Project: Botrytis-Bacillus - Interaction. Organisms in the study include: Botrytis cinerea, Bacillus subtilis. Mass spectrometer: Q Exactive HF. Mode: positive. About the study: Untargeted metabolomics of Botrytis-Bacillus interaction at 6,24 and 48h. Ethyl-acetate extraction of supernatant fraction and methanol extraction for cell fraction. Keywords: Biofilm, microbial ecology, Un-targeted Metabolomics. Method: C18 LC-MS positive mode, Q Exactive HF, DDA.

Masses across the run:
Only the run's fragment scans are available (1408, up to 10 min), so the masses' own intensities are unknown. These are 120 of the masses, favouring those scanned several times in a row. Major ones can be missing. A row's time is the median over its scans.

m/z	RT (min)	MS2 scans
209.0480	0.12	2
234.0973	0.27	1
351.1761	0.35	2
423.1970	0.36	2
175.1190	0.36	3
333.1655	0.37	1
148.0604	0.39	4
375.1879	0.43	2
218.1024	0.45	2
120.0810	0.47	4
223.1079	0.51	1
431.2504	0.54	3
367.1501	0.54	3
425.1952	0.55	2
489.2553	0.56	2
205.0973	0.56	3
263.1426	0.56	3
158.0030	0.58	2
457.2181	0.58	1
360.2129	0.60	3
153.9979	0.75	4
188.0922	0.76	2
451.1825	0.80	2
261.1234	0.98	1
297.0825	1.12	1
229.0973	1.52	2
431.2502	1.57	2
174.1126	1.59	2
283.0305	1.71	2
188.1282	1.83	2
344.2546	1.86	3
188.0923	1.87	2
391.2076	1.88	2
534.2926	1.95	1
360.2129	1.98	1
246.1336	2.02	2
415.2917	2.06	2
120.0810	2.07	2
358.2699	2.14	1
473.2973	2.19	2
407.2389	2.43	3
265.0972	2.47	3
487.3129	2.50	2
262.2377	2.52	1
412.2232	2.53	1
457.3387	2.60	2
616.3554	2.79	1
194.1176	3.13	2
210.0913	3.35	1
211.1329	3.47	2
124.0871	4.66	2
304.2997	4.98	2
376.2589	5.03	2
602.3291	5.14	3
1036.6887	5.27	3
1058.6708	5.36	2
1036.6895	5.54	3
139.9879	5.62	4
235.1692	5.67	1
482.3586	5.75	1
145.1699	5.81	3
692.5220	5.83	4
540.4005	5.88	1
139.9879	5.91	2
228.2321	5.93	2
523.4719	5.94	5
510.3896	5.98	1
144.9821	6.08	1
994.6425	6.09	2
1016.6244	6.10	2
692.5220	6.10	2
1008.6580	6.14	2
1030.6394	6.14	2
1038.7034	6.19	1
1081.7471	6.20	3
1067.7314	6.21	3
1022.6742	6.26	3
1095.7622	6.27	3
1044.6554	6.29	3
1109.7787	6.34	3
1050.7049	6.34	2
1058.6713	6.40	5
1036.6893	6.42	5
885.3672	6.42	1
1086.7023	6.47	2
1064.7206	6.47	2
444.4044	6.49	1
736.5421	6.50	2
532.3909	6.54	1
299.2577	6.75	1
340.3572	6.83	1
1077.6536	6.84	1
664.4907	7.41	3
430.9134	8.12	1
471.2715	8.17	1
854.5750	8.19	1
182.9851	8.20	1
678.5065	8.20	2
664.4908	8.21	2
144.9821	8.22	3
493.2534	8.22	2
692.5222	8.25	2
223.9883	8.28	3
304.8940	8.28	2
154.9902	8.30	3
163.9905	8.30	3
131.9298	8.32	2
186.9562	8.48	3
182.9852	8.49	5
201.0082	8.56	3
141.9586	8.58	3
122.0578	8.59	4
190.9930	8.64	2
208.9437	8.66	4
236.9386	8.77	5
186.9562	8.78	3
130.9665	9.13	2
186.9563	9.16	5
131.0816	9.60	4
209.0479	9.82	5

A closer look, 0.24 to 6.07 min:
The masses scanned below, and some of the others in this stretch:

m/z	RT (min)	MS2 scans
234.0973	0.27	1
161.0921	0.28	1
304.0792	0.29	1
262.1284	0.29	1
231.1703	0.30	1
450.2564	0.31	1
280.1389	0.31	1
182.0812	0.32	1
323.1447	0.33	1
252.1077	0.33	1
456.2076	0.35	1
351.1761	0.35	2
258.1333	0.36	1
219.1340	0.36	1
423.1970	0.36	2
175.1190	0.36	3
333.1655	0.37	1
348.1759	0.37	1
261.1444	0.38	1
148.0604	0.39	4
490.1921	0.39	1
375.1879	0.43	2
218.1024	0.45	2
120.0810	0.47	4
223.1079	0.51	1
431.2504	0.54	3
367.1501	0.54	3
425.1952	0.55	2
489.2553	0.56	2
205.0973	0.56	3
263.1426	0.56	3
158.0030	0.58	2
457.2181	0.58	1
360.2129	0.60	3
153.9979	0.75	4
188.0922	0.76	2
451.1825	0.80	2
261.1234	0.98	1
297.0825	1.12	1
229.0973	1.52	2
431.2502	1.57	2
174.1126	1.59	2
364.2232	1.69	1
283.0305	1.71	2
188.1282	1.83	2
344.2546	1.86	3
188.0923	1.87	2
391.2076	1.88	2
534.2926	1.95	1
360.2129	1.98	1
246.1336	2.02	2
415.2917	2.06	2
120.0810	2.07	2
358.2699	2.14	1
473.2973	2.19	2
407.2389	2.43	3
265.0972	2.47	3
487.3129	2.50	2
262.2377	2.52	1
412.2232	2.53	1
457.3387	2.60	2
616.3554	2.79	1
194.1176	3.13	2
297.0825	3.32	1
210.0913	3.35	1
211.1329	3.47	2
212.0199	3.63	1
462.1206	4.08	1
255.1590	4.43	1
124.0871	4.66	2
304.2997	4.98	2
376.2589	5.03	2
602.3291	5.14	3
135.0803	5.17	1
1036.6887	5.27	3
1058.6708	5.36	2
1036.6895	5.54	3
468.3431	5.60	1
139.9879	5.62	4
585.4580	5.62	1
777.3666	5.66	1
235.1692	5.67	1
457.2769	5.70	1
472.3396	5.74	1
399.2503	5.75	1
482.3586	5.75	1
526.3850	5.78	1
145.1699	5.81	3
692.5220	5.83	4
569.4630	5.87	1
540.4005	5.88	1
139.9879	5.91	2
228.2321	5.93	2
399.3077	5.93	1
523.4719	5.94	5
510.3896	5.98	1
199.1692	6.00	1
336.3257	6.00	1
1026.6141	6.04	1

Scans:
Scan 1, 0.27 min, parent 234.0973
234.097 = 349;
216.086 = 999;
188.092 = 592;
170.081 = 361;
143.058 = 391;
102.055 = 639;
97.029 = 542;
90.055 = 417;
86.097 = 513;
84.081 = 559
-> Composition C9H16NO6+; not identified further.
Assigned peaks: 234.097 precursor; 216.086 C9H14NO5+ loss of H2O; 188.092 C8H14NO4+ loss of CH2O2; 170.081 C8H12NO3+ loss of CH2O2 + H2O; 102.055 C4H8NO2+; 97.029 C5H5O2+; 90.055 C3H8NO2+; 86.097 C5H12N+; 84.081 C5H10N+

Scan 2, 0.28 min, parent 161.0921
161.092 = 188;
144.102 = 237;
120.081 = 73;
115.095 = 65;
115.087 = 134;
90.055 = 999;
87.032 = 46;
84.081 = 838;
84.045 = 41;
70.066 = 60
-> Composition C6H13N2O3+; not identified further.
Assigned peaks: 161.092 precursor; 115.087 C5H11N2O+ loss of CH2O2; 90.055 C3H8NO2+ loss of C3H5NO; 84.081 C5H10N+ loss of CH3NO3; 84.045 C4H6NO+ loss of C2H7NO2; 70.066 C4H8N+ loss of C2H5NO3

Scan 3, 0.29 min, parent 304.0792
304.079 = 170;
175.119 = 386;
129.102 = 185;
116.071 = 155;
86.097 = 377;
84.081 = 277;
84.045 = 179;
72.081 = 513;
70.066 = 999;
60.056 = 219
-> Composition C13H15NNaO6+; not identified further. This ion alone may not settle the call.
Assigned peaks: 304.079 precursor; 116.071 C5H10NO2+; 86.097 C5H12N+; 84.081 C5H10N+; 84.045 C4H6NO+; 72.081 C4H10N+; 70.066 C4H8N+

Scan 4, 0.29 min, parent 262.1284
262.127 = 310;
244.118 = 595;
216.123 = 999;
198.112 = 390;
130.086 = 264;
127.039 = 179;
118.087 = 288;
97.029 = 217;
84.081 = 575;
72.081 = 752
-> Composition C11H20NO6+; not identified further.
Assigned peaks: 262.127 precursor; 244.118 C11H18NO5+ loss of H2O; 216.123 C10H18NO4+ loss of CH2O2; 198.112 C10H16NO3+ loss of CH2O2 + H2O; 130.086 C6H12NO2+; 127.039 C6H7O3+; 118.087 C5H12NO2+; 97.029 C5H5O2+; 84.081 C5H10N+; 72.081 C4H10N+

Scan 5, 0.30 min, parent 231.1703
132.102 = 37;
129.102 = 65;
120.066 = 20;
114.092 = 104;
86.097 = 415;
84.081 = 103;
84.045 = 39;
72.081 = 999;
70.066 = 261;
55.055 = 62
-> Likely formula C11H22N2O3 ([M+H]+, ion C11H23N2O3+). Likely class: Carboxylic acids and derivatives.
Assigned peaks: 129.102 C6H13N2O+; 114.092 C6H12NO+; 86.097 C5H12N+; 84.081 C5H10N+; 72.081 C4H10N+; 70.066 C4H8N+; 55.055 C4H7+
Structure candidates for C11H22N2O3 [M+H]+, most likely first: Valylleucine, CC(C)CC(NC(=O)C(N)C(C)C)C(=O)O (0.08); ValylIsoleucine, CCC(C)C(NC(=O)C(N)C(C)C)C(=O)O (0.05); something else (0.87)

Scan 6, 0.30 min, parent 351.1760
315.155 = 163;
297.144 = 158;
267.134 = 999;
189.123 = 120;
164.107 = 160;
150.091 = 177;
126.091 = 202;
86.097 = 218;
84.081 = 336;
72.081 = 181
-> Likely formula C14H26N2O8 ([M+H]+, ion C14H27N2O8+).
Assigned peaks: 315.155 C14H23N2O6+ loss of 2 H2O; 297.144 C14H21N2O5+ loss of 3 H2O; 267.134 C13H19N2O4+; 189.123 C8H17N2O3+; 164.107 C10H14NO+; 150.091 C9H12NO+; 126.091 C7H12NO+; 86.097 C5H12N+; 84.081 C5H10N+; 72.081 C4H10N+
Structure candidates for C14H26N2O8 [M+H]+, most likely first: CC(=O)NC(CCCCNCC(=O)C(O)C(O)C(O)CO)C(=O)O (in silico) (0.12); CC(=O)NC(CCCCNCC1(O)OCC(O)C(O)C1O)C(=O)O (0.05); something else (0.83)

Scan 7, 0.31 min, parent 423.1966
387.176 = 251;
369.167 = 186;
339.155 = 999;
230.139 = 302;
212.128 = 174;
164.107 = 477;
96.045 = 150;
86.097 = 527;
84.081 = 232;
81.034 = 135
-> Likely formula C17H30N2O10 ([M+H]+, ion C17H31N2O10+). Likely class: Carboxylic acids and derivatives.
Assigned peaks: 387.176 C17H27N2O8+ loss of 2 H2O; 369.167 C17H25N2O7+ loss of 3 H2O; 339.155 C16H23N2O6+; 230.139 C11H20NO4+; 212.128 C11H18NO3+; 164.107 C10H14NO+; 96.045 C5H6NO+; 86.097 C5H12N+; 84.081 C5H10N+; 81.034 C5H5O+
Structure candidates for C17H30N2O10 [M+H]+, most likely first: N-Fructosyl isoleucylglutamate, CCC(C)C(NCC1(O)OCC(O)C(O)C1O)C(=O)NC(CCC(=O)O)C(=O)O (0.14); CC(C)CC(NCC(=O)C(O)C(O)C(O)CO)C(=O)NC(CCC(=O)O)C(=O)O (in silico) (0.10); something else (0.76)

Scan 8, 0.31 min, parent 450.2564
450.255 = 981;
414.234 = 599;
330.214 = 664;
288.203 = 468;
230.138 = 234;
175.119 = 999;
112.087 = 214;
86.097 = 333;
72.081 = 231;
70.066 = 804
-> Likely formula C18H35N5O8 ([M+H]+, ion C18H36N5O8+). Likely class: Carboxylic acids and derivatives.
Assigned peaks: 450.255 precursor; 330.214 C14H28N5O4+; 288.203 C12H26N5O3+; 175.119 C6H15N4O2+; 112.087 C5H10N3+; 86.097 C5H12N+; 72.081 C4H10N+; 70.066 C4H8N+

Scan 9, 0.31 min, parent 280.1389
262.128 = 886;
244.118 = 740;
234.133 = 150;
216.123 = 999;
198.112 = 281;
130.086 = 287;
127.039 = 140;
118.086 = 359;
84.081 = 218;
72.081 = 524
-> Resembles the [M+H]+ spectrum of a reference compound (CC(C)(C)C(N)C(=O)OCC(=O)C(O)C(O)C(O)CO, m/z 294.1547); the precursor differs by -CH2. Formula C11H21NO7, [M+H]+. Most simply one CH2 fewer (demethylated form or lower homolog), position undetermined. Treat the relationship as a lead only.
Assigned peaks: 262.128 C11H20NO6+ loss of H2O; 244.118 C11H18NO5+ loss of 2 H2O; 234.133 C10H20NO5+ loss of CH2O2; 216.123 C10H18NO4+ loss of CH2O2 + H2O; 198.112 C10H16NO3+; 130.086 C6H12NO2+; 118.086 C5H12NO2+; 84.081 C5H10N+; 72.081 C4H10N+

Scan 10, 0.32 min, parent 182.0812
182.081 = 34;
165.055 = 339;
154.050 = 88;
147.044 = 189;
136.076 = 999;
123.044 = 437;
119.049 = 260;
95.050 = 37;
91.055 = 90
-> C9H11NO3, seen as [M+H]+. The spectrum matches Tyrosine, OC(=O)C(N)Cc1ccc(O)cc1 (MSI level 2).
Assigned peaks: 182.081 precursor; 165.055 C9H9O3+ loss of NH3; 147.044 C9H7O2+ loss of H2O + NH3; 136.076 C8H10NO+ loss of CH2O2; 123.044 C7H7O2+ loss of C2H5NO; 119.049 C8H7O+ loss of CH5NO2; 95.050 C6H7O+ loss of C3H5NO2; 91.055 C7H7+ loss of C2H5NO3

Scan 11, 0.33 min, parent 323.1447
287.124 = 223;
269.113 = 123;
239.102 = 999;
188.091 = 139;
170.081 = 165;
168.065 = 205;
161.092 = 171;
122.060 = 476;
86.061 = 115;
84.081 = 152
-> Likely formula C12H22N2O8 ([M+H]+, ion C12H23N2O8+).
Assigned peaks: 287.124 C12H19N2O6+ loss of 2 H2O; 269.113 C12H17N2O5+ loss of 3 H2O; 239.102 C11H15N2O4+; 188.091 C8H14NO4+; 170.081 C8H12NO3+; 168.065 C8H10NO3+; 161.092 C6H13N2O3+; 122.060 C7H8NO+; 86.061 C4H8NO+; 84.081 C5H10N+

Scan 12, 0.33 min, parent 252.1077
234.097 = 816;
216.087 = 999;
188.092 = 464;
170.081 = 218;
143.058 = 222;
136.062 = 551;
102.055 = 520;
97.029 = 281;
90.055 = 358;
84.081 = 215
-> Likely formula C9H17NO7 ([M+H]+, ion C9H18NO7+). Likely class: Carboxylic acids and derivatives.
Assigned peaks: 234.097 C9H16NO6+ loss of H2O; 216.087 C9H14NO5+ loss of 2 H2O; 188.092 C8H14NO4+ loss of CH2O2 + H2O; 170.081 C8H12NO3+; 102.055 C4H8NO2+; 97.029 C5H5O2+; 90.055 C3H8NO2+; 84.081 C5H10N+
Structure candidates for C9H17NO7 [M+H]+, most likely first: N-(1-Deoxy-1-fructosyl)alanine, CC(NCC1(O)OC(CO)C(O)C1O)C(=O)O (0.17); N-(1-deoxy-fructopyranos-1-yl)-alanine betaine, CC(NCC1(O)OCC(O)C(O)C1O)C(=O)O (0.11); CC(NCC(=O)C(O)C(O)C(O)CO)C(=O)O (0.06); CC(NC(C=O)C(O)C(O)C(O)CO)C(=O)O (0.04); CC(NC1(CO)OCC(O)C(O)C1O)C(=O)O (0.04); something else (0.58)

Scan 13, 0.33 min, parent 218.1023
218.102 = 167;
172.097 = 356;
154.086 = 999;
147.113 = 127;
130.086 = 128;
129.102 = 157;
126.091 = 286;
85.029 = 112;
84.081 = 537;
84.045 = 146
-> Likely formula C9H15NO5 ([M+H]+, ion C9H16NO5+).
Assigned peaks: 218.102 precursor; 172.097 C8H14NO3+ loss of CH2O2; 154.086 C8H12NO2+ loss of CH2O2 + H2O; 130.086 C6H12NO2+ loss of C3H4O3; 126.091 C7H12NO+ loss of C2H4O4; 85.029 C4H5O2+; 84.081 C5H10N+; 84.045 C4H6NO+
Structure candidates for C9H15NO5 [M+H]+, most likely first: CC(=O)C(C)NC(CCC(=O)O)C(=O)O (in silico) (0.18); something else (0.82)

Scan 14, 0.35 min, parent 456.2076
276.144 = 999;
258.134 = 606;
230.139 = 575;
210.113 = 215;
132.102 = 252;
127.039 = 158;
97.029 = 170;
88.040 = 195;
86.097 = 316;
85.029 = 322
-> Composition C18H34NO12+; not identified further.
Assigned peaks: 276.144 C12H22NO6+; 258.134 C12H20NO5+; 230.139 C11H20NO4+; 210.113 C11H16NO3+; 132.102 C6H14NO2+; 127.039 C6H7O3+; 97.029 C5H5O2+; 88.040 C3H6NO2+; 86.097 C5H12N+; 85.029 C4H5O2+

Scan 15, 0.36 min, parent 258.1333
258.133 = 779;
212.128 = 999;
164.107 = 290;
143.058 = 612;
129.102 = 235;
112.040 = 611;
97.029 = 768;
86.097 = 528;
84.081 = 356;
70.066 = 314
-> Composition C12H20NO5+; not identified further.
Assigned peaks: 258.133 precursor; 212.128 C11H18NO3+ loss of CH2O2; 164.107 C10H14NO+ loss of C2H6O4; 112.040 C5H6NO2+; 97.029 C5H5O2+; 86.097 C5H12N+; 84.081 C5H10N+; 70.066 C4H8N+

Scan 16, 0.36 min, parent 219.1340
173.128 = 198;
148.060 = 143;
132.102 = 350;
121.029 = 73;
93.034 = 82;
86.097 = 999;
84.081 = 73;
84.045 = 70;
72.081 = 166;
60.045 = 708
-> Composition C9H19N2O4+; not identified further.
Assigned peaks: 173.128 C8H17N2O2+ loss of CH2O2; 148.060 C5H10NO4+ loss of C4H9N; 132.102 C6H14NO2+ loss of C3H5NO2; 93.034 C6H5O+; 86.097 C5H12N+; 84.081 C5H10N+; 84.045 C4H6NO+; 72.081 C4H10N+; 60.045 C2H6NO+

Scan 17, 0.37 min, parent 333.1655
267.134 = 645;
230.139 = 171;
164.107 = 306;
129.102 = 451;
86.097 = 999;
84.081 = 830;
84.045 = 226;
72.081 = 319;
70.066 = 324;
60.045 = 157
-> Appears at about the same time as scan 6, and the two masses fit one molecule, C14H26N2O8, as [M+H]+ there and [M+H-H2O]+ here. That would make the ion C14H25N2O7+.
Assigned peaks: 267.134 C13H19N2O4+; 230.139 C11H20NO4+; 164.107 C10H14NO+; 129.102 C6H13N2O+; 86.097 C5H12N+; 84.081 C5H10N+; 84.045 C4H6NO+; 72.081 C4H10N+; 70.066 C4H8N+; 60.045 C2H6NO+

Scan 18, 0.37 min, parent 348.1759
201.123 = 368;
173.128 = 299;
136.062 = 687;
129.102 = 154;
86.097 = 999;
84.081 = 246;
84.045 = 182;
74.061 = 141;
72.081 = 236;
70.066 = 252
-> Likely formula C14H25N3O7 ([M+H]+, ion C14H26N3O7+).
Assigned peaks: 201.123 C9H17N2O3+; 173.128 C8H17N2O2+; 129.102 C6H13N2O+; 86.097 C5H12N+; 84.081 C5H10N+; 84.045 C4H6NO+; 74.061 C3H8NO+; 72.081 C4H10N+; 70.066 C4H8N+
Structure candidates for C14H25N3O7 [M+H]+, most likely first: Leu-Ser-Glu, CC(C)CC(N)C(=O)NC(CO)C(=O)NC(CCC(=O)O)C(=O)O (0.14); something else (0.86)

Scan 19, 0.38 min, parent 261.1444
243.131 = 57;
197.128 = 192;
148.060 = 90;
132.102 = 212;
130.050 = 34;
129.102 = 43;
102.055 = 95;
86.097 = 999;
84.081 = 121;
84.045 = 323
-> Likely formula C11H20N2O5 ([M+H]+, ion C11H21N2O5+).
Assigned peaks: 197.128 C10H17N2O2+ loss of CH2O2 + H2O; 148.060 C5H10NO4+; 132.102 C6H14NO2+; 129.102 C6H13N2O+; 102.055 C4H8NO2+; 86.097 C5H12N+; 84.081 C5H10N+; 84.045 C4H6NO+
Structure candidates for C11H20N2O5 [M+H]+, most likely first: Glu-Leu, CC(C)CC(NC(=O)C(N)CCC(=O)O)C(=O)O (0.19); glutamylisoleucine, CCC(C)C(NC(=O)C(N)CCC(=O)O)C(=O)O (0.10); something else (0.71)

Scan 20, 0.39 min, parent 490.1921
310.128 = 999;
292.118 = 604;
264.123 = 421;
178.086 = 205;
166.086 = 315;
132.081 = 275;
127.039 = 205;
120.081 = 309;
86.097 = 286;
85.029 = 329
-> Likely formula C21H31NO12 ([M+H]+, ion C21H32NO12+).
Assigned peaks: 310.128 C15H20NO6+; 292.118 C15H18NO5+; 264.123 C14H18NO4+; 178.086 C10H12NO2+; 166.086 C9H12NO2+; 132.081 C9H10N+; 127.039 C6H7O3+; 120.081 C8H10N+; 86.097 C5H12N+; 85.029 C4H5O2+
Structure candidates for C21H31NO12 [M+H]+, most likely first: O=C(O)C(Cc1ccccc1)NCC1(O)OCC(O)C(OC2OC(CO)C(O)C(O)C2O)C1O (0.19); O=C(O)C(Cc1ccccc1)NCC1(O)OC(CO)C(OC2OC(CO)C(O)C(O)C2O)C1O (in silico) (0.05); something else (0.76)

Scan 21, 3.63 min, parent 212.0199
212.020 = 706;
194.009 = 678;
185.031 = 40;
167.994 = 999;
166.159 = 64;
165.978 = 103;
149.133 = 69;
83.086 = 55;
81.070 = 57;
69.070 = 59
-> Likely 2-(1,3-benzothiazol-2-ylsulfanyl)ethanol, OCCSc1nc2ccccc2s1 (C9H9NOS2, [M+H]+). Likely class: Benzothiazoles.
Assigned peaks: 212.020 precursor; 194.009 C9H8NS2+ loss of H2O; 167.994 C7H6NS2+ loss of C2H4O; 165.978 C7H4NS2+ loss of C2H6O; 81.070 C6H9+
Structure candidates for C9H9NOS2 [M+H]+, most likely first: 2-(1,3-benzothiazol-2-ylsulfanyl)ethanol, OCCSc1nc2ccccc2s1 (0.78); something else (0.22)

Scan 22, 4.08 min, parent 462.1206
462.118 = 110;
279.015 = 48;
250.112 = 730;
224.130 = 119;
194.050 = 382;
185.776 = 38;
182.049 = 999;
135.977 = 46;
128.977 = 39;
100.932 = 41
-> Likely 2-methylthio-N(6)-dimethylallyladenine 5'-monophosphate, CSc1nc(NCC=C(C)C)c2ncn(C3OC(COP(=O)(O)O)C(O)C3O)c2n1 (C16H24N5O7PS, [M+H]+).
Assigned peaks: 462.118 precursor; 194.050 C7H8N5S+
Structure candidates for C16H24N5O7PS [M+H]+, most likely first: 2-methylthio-N(6)-dimethylallyladenine 5'-monophosphate, CSc1nc(NCC=C(C)C)c2ncn(C3OC(COP(=O)(O)O)C(O)C3O)c2n1 (0.76); something else (0.24)

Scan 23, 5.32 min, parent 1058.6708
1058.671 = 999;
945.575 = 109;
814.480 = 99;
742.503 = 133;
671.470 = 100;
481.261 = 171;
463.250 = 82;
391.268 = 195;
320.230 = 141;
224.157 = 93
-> Likely formula C53H93N7O13 ([M+Na]+, ion C53H93N7NaO13+). Likely class: Peptidomimetics.
Assigned peaks: 1058.671 precursor; 945.575 C46H80N7NaO12+•; 814.480 C37H69N5NaO13+; 320.230 C13H30N5O4+; 224.157 C17H20+•
Structure candidates for C53H93N7O13 [M+Na]+, most likely first: Surfactin C, CC(C)CCCCCCCCCC1CC(O)=NC(CCC(=O)O)C(O)=NC(CC(C)C)C(O)=NC(CC(C)C)C(O)=NC(C(C)C)C(O)=NC(CC(=O)O)C(O)=NC(CC(C)C)C(O)=NC(CC(C)C)C(=O)O1 (0.18); CC(C)CCCCCCCCCCC1OC(=O)C(CC(C)C)NC(=O)C(CC(C)C)NC(=O)C(CC(=O)O)NC(=O)C(C(C)C)NC(=O)C(CC(C)C)NC(=O)C(CC(C)C)NC(=O)C(CCC(=O)O)NC1=O (0.10); CCCCCCCCCCCCC1CC(=O)NC(CCC(=O)O)C(=O)NC(CC(C)C)C(=O)NC(CC(C)C)C(=O)NC(C(C)C)C(=O)NC(CC(=O)O)C(=O)NC(CC(C)C)C(=O)NC(CC(C)C)C(=O)O1 (0.07); CCC(C)CCCCCCCCC1CC(O)=NC(CCC(=O)O)C(O)=NC(CC(C)C)C(O)=NC(CC(C)C)C(O)=NC(C(C)C)C(O)=NC(CC(=O)O)C(O)=NC(CC(C)C)C(O)=NC(CC(C)C)C(=O)O1 (0.06); CCC(C)CCCCCCCCC1CC(=O)NC(CCC(=O)O)C(=O)NC(CC(C)C)C(=O)NC(CC(C)C)C(=O)NC(C(C)C)C(=O)NC(CC(=O)O)C(=O)NC(CC(C)C)C(=O)NC(C(C)CC)C(=O)O1 (0.05); something else (0.54)

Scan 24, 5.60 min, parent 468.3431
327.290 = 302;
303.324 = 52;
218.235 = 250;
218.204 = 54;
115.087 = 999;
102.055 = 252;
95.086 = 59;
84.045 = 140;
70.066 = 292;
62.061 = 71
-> Formula candidates: C25H46N3O5+, score 0.64. The first would be C25H45N3O5 as [M+H]+. Assuming C25H46N3O5+: fragments: 327.290 C20H39O3+, 115.087 C5H11N2O+, 102.055 C4H8NO2+, 95.086 C7H11+, 84.045 C4H6NO+, 70.066 C4H8N+, 62.061 C2H8NO+. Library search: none.

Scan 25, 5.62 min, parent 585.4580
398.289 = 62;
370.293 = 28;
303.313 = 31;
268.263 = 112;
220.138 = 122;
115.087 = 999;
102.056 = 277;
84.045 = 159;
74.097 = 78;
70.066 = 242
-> Fragments with one fitting formula: 115.087 C5H11N2O+, 102.056 C4H8NO2+, 84.045 C4H6NO+, 74.097 C4H12N+, 70.066 C4H8N+. Formula candidates: C31H61N4O6+, score 0.14. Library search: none.

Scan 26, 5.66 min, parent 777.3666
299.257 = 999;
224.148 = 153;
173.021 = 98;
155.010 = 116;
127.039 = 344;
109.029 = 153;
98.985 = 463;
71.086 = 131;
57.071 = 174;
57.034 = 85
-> Fragments with one fitting formula: 127.039 C6H7O3+, 109.029 C6H5O2+, 71.086 C5H11+, 57.034 C3H5O+. Formula: undetermined. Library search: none.

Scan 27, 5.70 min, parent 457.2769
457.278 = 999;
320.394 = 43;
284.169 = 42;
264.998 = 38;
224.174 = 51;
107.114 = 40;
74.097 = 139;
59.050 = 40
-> Composition C22H42NaO8+; not identified further. This ion alone may not settle the call.

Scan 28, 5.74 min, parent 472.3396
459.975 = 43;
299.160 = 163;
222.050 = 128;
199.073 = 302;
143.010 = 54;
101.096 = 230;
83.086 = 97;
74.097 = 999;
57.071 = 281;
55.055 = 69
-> Fragments with one fitting formula: 101.096 C6H13O+, 83.086 C6H11+, 74.097 C4H12N+, 55.055 C4H7+. Formula candidates: C22H51NO7P+, score 0.10. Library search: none.

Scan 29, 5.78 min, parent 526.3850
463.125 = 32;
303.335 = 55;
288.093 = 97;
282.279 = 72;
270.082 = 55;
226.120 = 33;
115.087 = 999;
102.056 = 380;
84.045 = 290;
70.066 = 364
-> Likely formula C28H51N3O6 ([M+H]+, ion C28H52N3O6+).
Assigned peaks: 282.279 C18H36NO+; 115.087 C5H11N2O+; 102.056 C4H8NO2+; 84.045 C4H6NO+; 70.066 C4H8N+

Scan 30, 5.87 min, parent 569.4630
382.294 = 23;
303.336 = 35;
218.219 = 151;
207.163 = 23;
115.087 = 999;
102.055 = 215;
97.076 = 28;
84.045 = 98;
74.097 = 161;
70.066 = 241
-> Fragments with one fitting formula: 115.087 C5H11N2O+, 102.055 C4H8NO2+, 74.097 C4H12N+. Formula: undetermined. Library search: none.

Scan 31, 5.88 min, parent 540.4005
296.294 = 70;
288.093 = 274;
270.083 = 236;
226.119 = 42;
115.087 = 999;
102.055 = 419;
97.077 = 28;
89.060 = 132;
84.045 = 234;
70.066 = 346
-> Best ion formula, uncertain: C29H54N3O6+.
Assigned peaks: 226.119 C10H16N3O3+; 115.087 C5H11N2O+; 102.055 C4H8NO2+; 84.045 C4H6NO+; 70.066 C4H8N+
Structure candidates for C29H53N3O6 [M+H]+, most likely first: CCCCCCCCC=CCCCCCCCCC(=O)NC(CCC(=O)O)C(=O)NC(CCCN)C(=O)O (in silico) (0.11); something else (0.89)

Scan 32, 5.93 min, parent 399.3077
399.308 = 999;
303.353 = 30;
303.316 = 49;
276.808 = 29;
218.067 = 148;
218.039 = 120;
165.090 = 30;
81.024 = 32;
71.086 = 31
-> Composition C21H44NaO5+; not identified further. This ion alone may not settle the call.

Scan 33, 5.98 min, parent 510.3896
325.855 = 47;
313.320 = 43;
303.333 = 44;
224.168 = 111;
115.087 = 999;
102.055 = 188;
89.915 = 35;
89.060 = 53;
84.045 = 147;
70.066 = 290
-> Fragments with one fitting formula: 115.087 C5H11N2O+, 102.055 C4H8NO2+, 89.060 C4H9O2+, 84.045 C4H6NO+, 70.066 C4H8N+. Formula candidates: C28H52N3O5+, score 0.41. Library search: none.

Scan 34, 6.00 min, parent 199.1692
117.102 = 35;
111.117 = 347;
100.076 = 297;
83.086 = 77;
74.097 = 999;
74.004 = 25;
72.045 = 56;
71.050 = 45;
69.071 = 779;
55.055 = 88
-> Composition C12H23O2+; not identified further.

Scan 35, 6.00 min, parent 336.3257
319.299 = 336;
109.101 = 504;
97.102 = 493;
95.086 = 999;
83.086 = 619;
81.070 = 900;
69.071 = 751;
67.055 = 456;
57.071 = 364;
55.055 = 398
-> Tentatively the lipid FA 22:2 amide (C22H41NO, [M+H]+).
Assigned peaks: 319.299 C22H39O+ loss of NH3; 109.101 C8H13+; 97.102 C7H13+; 95.086 C7H11+; 83.086 C6H11+; 81.070 C6H9+; 69.071 C5H9+; 67.055 C5H7+; 57.071 C4H9+; 55.055 C4H7+

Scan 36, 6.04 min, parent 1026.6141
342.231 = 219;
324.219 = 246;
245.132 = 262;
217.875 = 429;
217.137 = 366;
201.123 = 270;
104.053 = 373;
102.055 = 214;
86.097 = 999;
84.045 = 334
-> Likely formula C50H87N7O13S ([M+H]+, ion C50H88N7O13S+).
Assigned peaks: 342.231 C21H30N2O2+•; 217.137 C10H21N2OS+; 201.123 C9H17N2O3+; 104.053 C4H10NS+; 102.055 C4H8NO2+; 86.097 C5H12N+; 84.045 C4H6NO+

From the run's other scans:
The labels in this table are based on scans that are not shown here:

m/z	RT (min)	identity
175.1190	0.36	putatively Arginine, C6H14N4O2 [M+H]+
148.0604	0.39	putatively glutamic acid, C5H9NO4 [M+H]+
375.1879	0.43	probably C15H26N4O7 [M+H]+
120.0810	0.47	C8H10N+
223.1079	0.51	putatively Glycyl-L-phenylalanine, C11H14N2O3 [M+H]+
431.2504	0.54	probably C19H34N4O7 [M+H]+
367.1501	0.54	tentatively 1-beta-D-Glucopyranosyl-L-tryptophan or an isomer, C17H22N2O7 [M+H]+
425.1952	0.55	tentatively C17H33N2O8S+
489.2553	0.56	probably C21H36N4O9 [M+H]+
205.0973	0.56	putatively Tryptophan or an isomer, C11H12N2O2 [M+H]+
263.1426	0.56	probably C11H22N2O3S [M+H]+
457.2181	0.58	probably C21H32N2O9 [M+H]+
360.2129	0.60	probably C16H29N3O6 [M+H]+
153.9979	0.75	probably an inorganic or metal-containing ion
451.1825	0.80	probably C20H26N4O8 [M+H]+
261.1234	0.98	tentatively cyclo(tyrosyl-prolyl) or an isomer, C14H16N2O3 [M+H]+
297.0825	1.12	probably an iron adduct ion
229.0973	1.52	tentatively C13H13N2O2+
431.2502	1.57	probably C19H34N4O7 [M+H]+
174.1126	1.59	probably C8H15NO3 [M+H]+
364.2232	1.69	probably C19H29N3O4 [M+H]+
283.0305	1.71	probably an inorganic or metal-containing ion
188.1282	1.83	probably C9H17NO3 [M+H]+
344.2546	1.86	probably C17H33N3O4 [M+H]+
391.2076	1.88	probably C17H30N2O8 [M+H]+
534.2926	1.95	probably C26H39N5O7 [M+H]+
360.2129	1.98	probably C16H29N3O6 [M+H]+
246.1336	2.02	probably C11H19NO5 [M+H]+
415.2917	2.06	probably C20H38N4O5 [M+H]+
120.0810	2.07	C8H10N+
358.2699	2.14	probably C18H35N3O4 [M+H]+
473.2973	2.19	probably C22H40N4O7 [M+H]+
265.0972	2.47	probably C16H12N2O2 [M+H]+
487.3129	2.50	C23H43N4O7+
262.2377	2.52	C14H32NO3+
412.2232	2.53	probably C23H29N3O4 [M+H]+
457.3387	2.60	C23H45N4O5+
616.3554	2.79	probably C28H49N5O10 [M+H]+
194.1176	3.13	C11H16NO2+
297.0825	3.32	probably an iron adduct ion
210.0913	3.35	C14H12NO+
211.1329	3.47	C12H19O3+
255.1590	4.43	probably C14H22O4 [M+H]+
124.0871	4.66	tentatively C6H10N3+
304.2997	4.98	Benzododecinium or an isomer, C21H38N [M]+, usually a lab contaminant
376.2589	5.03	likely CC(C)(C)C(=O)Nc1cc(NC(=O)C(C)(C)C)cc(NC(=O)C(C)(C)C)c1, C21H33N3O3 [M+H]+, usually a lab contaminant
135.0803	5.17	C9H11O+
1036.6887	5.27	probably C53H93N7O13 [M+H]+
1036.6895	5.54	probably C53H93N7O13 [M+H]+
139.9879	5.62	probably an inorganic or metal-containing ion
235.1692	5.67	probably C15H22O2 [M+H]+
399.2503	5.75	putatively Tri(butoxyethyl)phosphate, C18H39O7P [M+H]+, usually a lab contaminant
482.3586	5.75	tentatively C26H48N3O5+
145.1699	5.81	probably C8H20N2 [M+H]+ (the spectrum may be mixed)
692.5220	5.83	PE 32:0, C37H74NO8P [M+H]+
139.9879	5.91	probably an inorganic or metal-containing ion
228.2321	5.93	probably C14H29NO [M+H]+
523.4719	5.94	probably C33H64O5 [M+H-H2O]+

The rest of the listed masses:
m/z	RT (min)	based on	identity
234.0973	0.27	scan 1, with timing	probably [M+H-H2O]+ of the molecule that gives 252.1077 (C9H17NO7)
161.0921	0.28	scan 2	C6H13N2O3+
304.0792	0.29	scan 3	probably C13H15NNaO6+
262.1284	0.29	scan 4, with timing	probably [M+H-H2O]+ of the molecule that gives 280.1389 (C11H21NO7)
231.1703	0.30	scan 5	probably C11H22N2O3 [M+H]+
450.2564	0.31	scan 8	probably C18H35N5O8 [M+H]+
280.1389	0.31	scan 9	probably C11H21NO7 [M+H]+
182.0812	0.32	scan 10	putatively Tyrosine, C9H11NO3 [M+H]+
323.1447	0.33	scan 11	probably C12H22N2O8 [M+H]+
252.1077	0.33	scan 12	probably C9H17NO7 [M+H]+
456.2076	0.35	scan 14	C18H34NO12+
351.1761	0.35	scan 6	probably C14H26N2O8 [M+H]+
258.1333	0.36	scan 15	C12H20NO5+
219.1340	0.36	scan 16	C9H19N2O4+
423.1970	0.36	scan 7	probably C17H30N2O10 [M+H]+
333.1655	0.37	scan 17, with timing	probably [M+H-H2O]+ of the molecule that gives 351.1761 (C14H26N2O8)
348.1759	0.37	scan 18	probably C14H25N3O7 [M+H]+
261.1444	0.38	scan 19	probably C11H20N2O5 [M+H]+
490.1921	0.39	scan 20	probably C21H31NO12 [M+H]+
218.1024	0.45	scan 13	probably C9H15NO5 [M+H]+
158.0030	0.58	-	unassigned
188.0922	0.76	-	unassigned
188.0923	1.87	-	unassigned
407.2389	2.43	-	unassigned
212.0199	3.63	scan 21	likely 2-(1,3-benzothiazol-2-ylsulfanyl)ethanol, C9H9NOS2 [M+H]+, usually a lab contaminant
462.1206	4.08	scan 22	likely 2-methylthio-N(6)-dimethylallyladenine 5'-monophosphate, C16H24N5O7PS [M+H]+
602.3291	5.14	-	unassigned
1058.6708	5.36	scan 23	probably C53H93N7O13 [M+Na]+
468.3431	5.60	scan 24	unassigned
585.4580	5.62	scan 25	unassigned
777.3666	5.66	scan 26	unassigned
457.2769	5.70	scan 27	probably C22H42NaO8+
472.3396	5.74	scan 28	unassigned
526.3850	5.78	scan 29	probably C28H51N3O6 [M+H]+
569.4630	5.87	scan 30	unassigned
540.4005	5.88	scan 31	tentatively C29H54N3O6+
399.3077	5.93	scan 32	probably C21H44NaO5+
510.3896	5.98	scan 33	unassigned
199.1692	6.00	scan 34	probably C12H23O2+
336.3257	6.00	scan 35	tentatively FA 22:2 amide, C22H41NO [M+H]+, usually a lab contaminant
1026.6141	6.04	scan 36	probably C50H87N7O13S [M+H]+

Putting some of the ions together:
- At 0.31 min, 2 masses probably come from one molecule, C11H21NO7: 280.1389 [M+H]+ and 262.1284 [M+H-H2O]+.
- At 0.33 min, 2 masses probably come from one molecule, C9H17NO7: 252.1077 [M+H]+ and 234.0973 [M+H-H2O]+.
- At 0.35 min, 2 masses probably come from one molecule, C14H26N2O8: 351.1761 [M+H]+ and 333.1655 [M+H-H2O]+.